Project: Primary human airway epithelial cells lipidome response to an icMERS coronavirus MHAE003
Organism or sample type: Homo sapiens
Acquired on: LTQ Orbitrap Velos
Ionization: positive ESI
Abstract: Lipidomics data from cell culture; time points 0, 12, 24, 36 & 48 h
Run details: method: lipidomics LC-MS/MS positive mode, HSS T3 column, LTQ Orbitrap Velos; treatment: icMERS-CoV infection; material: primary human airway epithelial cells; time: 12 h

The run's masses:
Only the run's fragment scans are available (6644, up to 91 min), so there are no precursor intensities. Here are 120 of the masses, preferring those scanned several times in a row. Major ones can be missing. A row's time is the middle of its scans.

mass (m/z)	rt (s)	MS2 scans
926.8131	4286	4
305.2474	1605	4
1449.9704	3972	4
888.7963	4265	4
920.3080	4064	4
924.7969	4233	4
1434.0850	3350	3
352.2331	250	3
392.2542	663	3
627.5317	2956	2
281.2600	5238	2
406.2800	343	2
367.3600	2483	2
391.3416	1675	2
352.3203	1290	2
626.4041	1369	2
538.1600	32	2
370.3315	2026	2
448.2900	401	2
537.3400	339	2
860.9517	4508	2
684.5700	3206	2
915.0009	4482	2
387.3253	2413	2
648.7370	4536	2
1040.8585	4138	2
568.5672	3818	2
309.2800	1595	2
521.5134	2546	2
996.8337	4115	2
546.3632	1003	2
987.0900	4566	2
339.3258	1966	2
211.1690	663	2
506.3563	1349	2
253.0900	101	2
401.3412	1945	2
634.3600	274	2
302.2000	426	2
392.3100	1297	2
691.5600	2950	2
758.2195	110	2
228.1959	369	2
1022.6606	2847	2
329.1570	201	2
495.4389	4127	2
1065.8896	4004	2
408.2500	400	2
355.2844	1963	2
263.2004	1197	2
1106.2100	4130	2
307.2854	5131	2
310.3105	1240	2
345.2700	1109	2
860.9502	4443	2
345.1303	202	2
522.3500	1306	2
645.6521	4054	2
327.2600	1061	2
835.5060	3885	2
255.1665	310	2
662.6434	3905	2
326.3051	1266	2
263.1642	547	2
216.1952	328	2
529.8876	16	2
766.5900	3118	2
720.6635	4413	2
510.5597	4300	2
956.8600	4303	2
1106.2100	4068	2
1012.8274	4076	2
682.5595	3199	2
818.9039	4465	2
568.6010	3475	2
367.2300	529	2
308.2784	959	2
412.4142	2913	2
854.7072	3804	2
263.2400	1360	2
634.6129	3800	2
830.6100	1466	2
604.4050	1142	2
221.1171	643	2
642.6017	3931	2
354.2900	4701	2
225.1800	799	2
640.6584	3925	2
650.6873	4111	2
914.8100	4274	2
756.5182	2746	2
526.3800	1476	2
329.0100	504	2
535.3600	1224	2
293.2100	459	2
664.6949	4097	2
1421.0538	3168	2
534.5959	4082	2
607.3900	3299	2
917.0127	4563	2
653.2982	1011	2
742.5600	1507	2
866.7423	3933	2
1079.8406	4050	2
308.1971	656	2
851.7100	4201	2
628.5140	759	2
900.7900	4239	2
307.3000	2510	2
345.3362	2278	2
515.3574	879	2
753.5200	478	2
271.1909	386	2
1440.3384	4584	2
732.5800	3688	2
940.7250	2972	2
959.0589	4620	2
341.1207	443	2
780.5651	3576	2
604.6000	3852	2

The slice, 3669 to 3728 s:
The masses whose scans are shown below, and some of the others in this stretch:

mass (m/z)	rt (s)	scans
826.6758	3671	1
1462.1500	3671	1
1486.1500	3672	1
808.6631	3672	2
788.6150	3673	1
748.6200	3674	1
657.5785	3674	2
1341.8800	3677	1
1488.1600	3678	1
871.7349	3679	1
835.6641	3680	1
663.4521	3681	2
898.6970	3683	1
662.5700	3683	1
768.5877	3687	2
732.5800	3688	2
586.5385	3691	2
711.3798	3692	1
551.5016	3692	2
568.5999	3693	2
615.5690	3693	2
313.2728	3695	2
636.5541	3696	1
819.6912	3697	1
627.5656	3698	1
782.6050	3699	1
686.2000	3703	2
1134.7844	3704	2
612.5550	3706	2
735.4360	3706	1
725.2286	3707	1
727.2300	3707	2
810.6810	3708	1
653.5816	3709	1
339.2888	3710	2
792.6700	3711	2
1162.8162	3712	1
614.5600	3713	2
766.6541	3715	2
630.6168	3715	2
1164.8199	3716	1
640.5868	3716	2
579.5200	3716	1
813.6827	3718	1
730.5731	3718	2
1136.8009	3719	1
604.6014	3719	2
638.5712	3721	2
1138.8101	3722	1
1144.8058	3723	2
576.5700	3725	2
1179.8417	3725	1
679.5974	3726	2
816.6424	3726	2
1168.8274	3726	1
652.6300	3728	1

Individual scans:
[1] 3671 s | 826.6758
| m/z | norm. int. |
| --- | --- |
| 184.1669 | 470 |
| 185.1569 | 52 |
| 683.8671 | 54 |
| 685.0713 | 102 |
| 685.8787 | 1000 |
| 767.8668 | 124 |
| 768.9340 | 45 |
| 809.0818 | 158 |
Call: Tentative composition C48H92NO9+. Another ion of the same compound would help confirm this. Much of the strong signal is not assigned to this ion.

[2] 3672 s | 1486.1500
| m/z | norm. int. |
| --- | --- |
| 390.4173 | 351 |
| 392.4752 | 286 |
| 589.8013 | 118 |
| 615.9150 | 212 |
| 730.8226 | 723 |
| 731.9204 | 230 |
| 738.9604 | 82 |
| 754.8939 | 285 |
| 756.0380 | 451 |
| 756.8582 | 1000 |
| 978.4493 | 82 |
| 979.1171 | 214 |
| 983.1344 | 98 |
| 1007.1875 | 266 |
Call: Tentative composition C82H164N2NaO14P2+. Another ion of the same compound would help confirm this. Much of the strong signal is not assigned to this ion.

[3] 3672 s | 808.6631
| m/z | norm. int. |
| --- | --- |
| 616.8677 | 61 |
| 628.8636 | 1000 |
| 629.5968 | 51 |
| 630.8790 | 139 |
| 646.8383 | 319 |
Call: The ion is C48H90NO8+. A better scan would help confirm this. Much of the strong signal is not assigned to this ion.

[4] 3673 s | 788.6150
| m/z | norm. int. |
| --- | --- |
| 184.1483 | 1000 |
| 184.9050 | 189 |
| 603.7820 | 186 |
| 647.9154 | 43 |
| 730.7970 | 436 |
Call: Tentative composition C44H87NO8P+. Much of the strong signal is not assigned to this ion.

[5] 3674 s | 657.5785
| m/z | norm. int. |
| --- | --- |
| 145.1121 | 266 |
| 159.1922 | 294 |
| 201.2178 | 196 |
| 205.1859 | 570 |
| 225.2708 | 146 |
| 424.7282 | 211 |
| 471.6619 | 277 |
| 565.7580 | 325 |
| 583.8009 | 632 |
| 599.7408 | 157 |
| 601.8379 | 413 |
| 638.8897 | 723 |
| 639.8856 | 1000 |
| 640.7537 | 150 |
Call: Likely inorganic or metal-containing ion. Confidence 0.65.

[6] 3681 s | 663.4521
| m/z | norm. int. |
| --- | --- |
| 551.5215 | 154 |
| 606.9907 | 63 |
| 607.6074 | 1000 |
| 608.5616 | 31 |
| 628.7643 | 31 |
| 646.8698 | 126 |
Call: The ion is C42H64O4P+. A better scan would help confirm this. Much of the strong signal is not assigned to this ion.

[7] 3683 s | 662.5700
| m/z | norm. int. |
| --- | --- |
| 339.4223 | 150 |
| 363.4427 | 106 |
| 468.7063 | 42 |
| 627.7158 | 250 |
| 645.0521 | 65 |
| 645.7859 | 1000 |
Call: The ion is C41H76NO5+. A better scan would help confirm this. Much of the strong signal is not assigned to this ion.

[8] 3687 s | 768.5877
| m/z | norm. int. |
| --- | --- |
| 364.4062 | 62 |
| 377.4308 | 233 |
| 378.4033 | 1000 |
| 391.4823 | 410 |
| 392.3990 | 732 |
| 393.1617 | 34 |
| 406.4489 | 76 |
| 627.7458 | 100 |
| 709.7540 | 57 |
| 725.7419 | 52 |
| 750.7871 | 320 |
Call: Tentative composition C44H83NO7P+. Much of the strong signal is not assigned to this ion.

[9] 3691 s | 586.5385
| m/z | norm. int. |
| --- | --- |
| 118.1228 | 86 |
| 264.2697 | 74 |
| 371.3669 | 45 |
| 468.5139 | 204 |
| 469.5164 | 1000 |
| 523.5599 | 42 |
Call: Tentative composition C35H72NO5+. A better scan would help confirm this.

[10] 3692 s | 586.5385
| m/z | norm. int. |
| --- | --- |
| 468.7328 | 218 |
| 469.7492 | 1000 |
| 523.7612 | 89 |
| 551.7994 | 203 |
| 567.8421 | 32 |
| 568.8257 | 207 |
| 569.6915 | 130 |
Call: Tentative composition C35H72NO5+. A better scan would help confirm this. Much of the strong signal is not assigned to this ion.

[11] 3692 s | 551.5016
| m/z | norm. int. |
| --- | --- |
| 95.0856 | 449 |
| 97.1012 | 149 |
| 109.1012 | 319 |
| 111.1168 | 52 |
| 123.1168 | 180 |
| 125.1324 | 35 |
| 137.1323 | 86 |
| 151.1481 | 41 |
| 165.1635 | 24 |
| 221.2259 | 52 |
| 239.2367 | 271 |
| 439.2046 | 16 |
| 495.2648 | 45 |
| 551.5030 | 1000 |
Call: The ion is C35H67O4+. Confidence 1.00. Likely class: Glycerolipids.
Peak formulas, by exact mass:
  551.5030 C35H67O4+ (precursor)
  239.2367 C16H31O+
  221.2259 C16H29+
  165.1635 C12H21+
  151.1481 C11H19+
  137.1323 C10H17+
  125.1324 C9H17+
  123.1168 C9H15+
  111.1168 C8H15+
  109.1012 C8H13+
  97.1012 C7H13+
  95.0856 C7H11+

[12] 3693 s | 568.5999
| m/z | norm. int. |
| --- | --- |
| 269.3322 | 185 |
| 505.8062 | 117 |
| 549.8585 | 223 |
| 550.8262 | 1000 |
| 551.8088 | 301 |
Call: Likely inorganic or metal-containing ion. Confidence 0.80.

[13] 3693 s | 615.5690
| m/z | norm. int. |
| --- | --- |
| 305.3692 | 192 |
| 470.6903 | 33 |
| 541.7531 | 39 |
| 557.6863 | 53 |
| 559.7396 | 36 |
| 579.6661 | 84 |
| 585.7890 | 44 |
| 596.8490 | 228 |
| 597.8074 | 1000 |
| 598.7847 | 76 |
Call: Likely inorganic or metal-containing ion. Confidence 0.65.

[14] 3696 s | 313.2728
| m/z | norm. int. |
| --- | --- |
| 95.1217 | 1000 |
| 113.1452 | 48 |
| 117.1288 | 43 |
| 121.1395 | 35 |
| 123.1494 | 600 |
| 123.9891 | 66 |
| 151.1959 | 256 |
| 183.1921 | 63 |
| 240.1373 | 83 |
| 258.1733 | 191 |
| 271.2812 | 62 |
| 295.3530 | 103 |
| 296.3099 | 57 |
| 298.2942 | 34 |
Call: The ion is C19H37O3+. A better scan would help confirm this. Much of the strong signal is not assigned to this ion.

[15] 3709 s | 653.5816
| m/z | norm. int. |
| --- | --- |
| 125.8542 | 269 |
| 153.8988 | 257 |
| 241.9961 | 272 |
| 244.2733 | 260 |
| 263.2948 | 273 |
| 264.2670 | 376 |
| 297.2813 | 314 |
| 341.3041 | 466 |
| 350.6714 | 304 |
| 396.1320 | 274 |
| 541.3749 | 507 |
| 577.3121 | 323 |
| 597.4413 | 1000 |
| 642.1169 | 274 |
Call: The ion is C39H77N2O5+. Another ion of the same compound would help confirm this.

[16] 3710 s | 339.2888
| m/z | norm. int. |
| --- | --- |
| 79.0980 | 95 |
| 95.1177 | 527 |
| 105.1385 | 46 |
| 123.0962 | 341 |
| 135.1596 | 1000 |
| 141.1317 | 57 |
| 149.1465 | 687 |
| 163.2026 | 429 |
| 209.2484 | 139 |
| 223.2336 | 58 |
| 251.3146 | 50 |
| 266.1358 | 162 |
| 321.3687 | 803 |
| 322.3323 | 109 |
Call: The ion is C21H39O3+. A better scan would help confirm this.

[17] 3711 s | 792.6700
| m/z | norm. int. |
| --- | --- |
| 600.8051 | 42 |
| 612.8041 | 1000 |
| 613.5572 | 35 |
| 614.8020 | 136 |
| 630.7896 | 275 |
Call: The ion is C48H90NO7+. A better scan would help confirm this. Much of the strong signal is not assigned to this ion.

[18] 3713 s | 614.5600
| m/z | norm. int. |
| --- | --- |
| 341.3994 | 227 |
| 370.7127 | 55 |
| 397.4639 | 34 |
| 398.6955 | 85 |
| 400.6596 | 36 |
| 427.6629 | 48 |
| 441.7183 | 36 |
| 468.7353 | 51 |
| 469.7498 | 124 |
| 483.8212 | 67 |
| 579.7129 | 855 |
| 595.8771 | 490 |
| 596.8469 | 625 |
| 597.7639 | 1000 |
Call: Likely inorganic or metal-containing ion. Confidence 0.65.

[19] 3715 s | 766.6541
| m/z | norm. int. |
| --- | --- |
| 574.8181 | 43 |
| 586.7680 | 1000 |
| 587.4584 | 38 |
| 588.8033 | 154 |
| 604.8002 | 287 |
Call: The ion is C46H88NO7+. A better scan would help confirm this. Much of the strong signal is not assigned to this ion.

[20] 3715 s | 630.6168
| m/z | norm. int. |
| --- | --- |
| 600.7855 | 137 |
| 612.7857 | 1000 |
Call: The ion is C42H80NO2+. A better scan would help confirm this. Much of the strong signal is not assigned to this ion.

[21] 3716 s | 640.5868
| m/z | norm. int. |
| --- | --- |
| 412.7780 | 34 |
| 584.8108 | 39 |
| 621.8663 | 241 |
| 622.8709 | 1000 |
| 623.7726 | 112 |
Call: Tentative composition C39H78NO5+. Much of the strong signal is not assigned to this ion.

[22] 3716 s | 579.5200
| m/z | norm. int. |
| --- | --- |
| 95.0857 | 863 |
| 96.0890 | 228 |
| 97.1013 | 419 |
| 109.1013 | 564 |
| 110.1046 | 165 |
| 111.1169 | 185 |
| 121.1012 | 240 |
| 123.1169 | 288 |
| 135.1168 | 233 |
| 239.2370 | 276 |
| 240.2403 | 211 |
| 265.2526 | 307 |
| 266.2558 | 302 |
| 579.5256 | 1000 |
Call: Small ions: 135.1168 C10H15+, 123.1169 C9H15+, 121.1012 C9H13+, 111.1169 C8H15+, 109.1013 C8H13+, 97.1013 C7H13+, 95.0857 C7H11+.

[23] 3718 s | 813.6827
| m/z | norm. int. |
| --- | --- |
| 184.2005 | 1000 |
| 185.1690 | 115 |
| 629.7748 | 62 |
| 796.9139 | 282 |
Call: Tentative composition C47H94N2O6P+. Much of the strong signal is not assigned to this ion.

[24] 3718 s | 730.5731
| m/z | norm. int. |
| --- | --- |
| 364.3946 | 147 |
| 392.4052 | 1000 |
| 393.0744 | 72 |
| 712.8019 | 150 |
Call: Tentative composition C41H81NO7P+. Much of the strong signal is not assigned to this ion.

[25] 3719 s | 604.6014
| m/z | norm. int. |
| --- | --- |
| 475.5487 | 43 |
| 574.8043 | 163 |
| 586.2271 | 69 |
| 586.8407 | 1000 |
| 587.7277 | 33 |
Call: The ion is C40H78NO2+. A better scan would help confirm this. Much of the strong signal is not assigned to this ion.

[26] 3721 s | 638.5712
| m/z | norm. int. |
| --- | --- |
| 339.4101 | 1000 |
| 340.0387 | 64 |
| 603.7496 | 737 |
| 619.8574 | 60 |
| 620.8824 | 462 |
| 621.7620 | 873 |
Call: The ion is C39H76NO5+. A better scan would help confirm this. Much of the strong signal is not assigned to this ion.

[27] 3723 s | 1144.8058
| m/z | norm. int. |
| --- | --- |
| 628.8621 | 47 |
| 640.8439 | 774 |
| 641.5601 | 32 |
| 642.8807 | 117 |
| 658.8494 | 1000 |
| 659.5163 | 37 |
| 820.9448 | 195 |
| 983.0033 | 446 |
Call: Tentative composition C62H114NO17+. A better scan would help confirm this.

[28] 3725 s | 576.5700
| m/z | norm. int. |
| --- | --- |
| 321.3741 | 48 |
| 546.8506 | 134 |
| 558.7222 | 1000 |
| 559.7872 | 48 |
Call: Likely inorganic or metal-containing ion. Confidence 0.65.

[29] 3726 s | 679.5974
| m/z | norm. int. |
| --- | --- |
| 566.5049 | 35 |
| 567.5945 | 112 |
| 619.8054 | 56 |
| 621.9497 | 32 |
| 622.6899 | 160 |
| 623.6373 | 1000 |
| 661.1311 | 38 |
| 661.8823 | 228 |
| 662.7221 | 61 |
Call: Likely inorganic or metal-containing ion. Confidence 0.65.

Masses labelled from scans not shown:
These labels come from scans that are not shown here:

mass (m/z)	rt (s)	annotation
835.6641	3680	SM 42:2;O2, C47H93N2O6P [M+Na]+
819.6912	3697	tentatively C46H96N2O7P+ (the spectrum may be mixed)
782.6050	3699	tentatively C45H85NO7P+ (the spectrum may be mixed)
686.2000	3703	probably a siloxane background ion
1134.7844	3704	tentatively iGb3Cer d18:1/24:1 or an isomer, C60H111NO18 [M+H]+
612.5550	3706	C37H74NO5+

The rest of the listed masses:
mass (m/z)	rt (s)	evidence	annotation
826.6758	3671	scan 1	tentatively C48H92NO9+ (the spectrum may be mixed)
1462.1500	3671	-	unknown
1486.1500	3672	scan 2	tentatively C82H164N2NaO14P2+ (the spectrum may be mixed)
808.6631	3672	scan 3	probably C48H90NO8+ (the spectrum may be mixed)
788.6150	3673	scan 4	tentatively C44H87NO8P+ (the spectrum may be mixed)
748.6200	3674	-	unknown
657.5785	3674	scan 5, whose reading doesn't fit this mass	unknown
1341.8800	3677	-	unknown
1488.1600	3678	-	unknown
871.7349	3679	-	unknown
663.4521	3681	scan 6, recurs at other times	probably C42H64O4P+ (the spectrum may be mixed) (perhaps background, or a peak's tail)
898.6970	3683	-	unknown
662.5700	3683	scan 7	probably C41H76NO5+ (the spectrum may be mixed)
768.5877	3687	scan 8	tentatively C44H83NO7P+ (the spectrum may be mixed)
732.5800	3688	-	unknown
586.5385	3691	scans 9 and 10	tentatively C35H72NO5+
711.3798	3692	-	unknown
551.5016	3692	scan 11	C35H67O4+
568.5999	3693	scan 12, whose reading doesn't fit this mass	unknown
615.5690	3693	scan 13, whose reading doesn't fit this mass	unknown
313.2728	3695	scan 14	probably C19H37O3+ (the spectrum may be mixed)
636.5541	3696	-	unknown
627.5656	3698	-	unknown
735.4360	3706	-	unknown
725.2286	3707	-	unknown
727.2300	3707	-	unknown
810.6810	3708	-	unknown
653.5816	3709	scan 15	probably C39H77N2O5+
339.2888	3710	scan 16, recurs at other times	probably C21H39O3+ (perhaps background, or a peak's tail)
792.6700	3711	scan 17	probably C48H90NO7+ (the spectrum may be mixed)
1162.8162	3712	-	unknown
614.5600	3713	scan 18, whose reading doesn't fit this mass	unknown
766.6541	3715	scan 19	probably C46H88NO7+ (the spectrum may be mixed)
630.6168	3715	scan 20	probably C42H80NO2+ (the spectrum may be mixed)
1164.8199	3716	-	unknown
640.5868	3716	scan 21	tentatively C39H78NO5+ (the spectrum may be mixed)
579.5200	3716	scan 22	unknown
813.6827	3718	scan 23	tentatively C47H94N2O6P+ (the spectrum may be mixed)
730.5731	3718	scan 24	tentatively C41H81NO7P+ (the spectrum may be mixed)
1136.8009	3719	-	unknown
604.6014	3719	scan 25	probably C40H78NO2+ (the spectrum may be mixed)
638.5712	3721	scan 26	probably C39H76NO5+ (the spectrum may be mixed)
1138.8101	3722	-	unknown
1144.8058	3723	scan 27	tentatively C62H114NO17+
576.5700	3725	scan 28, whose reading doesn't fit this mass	unknown
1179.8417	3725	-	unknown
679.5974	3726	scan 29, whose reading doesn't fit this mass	unknown
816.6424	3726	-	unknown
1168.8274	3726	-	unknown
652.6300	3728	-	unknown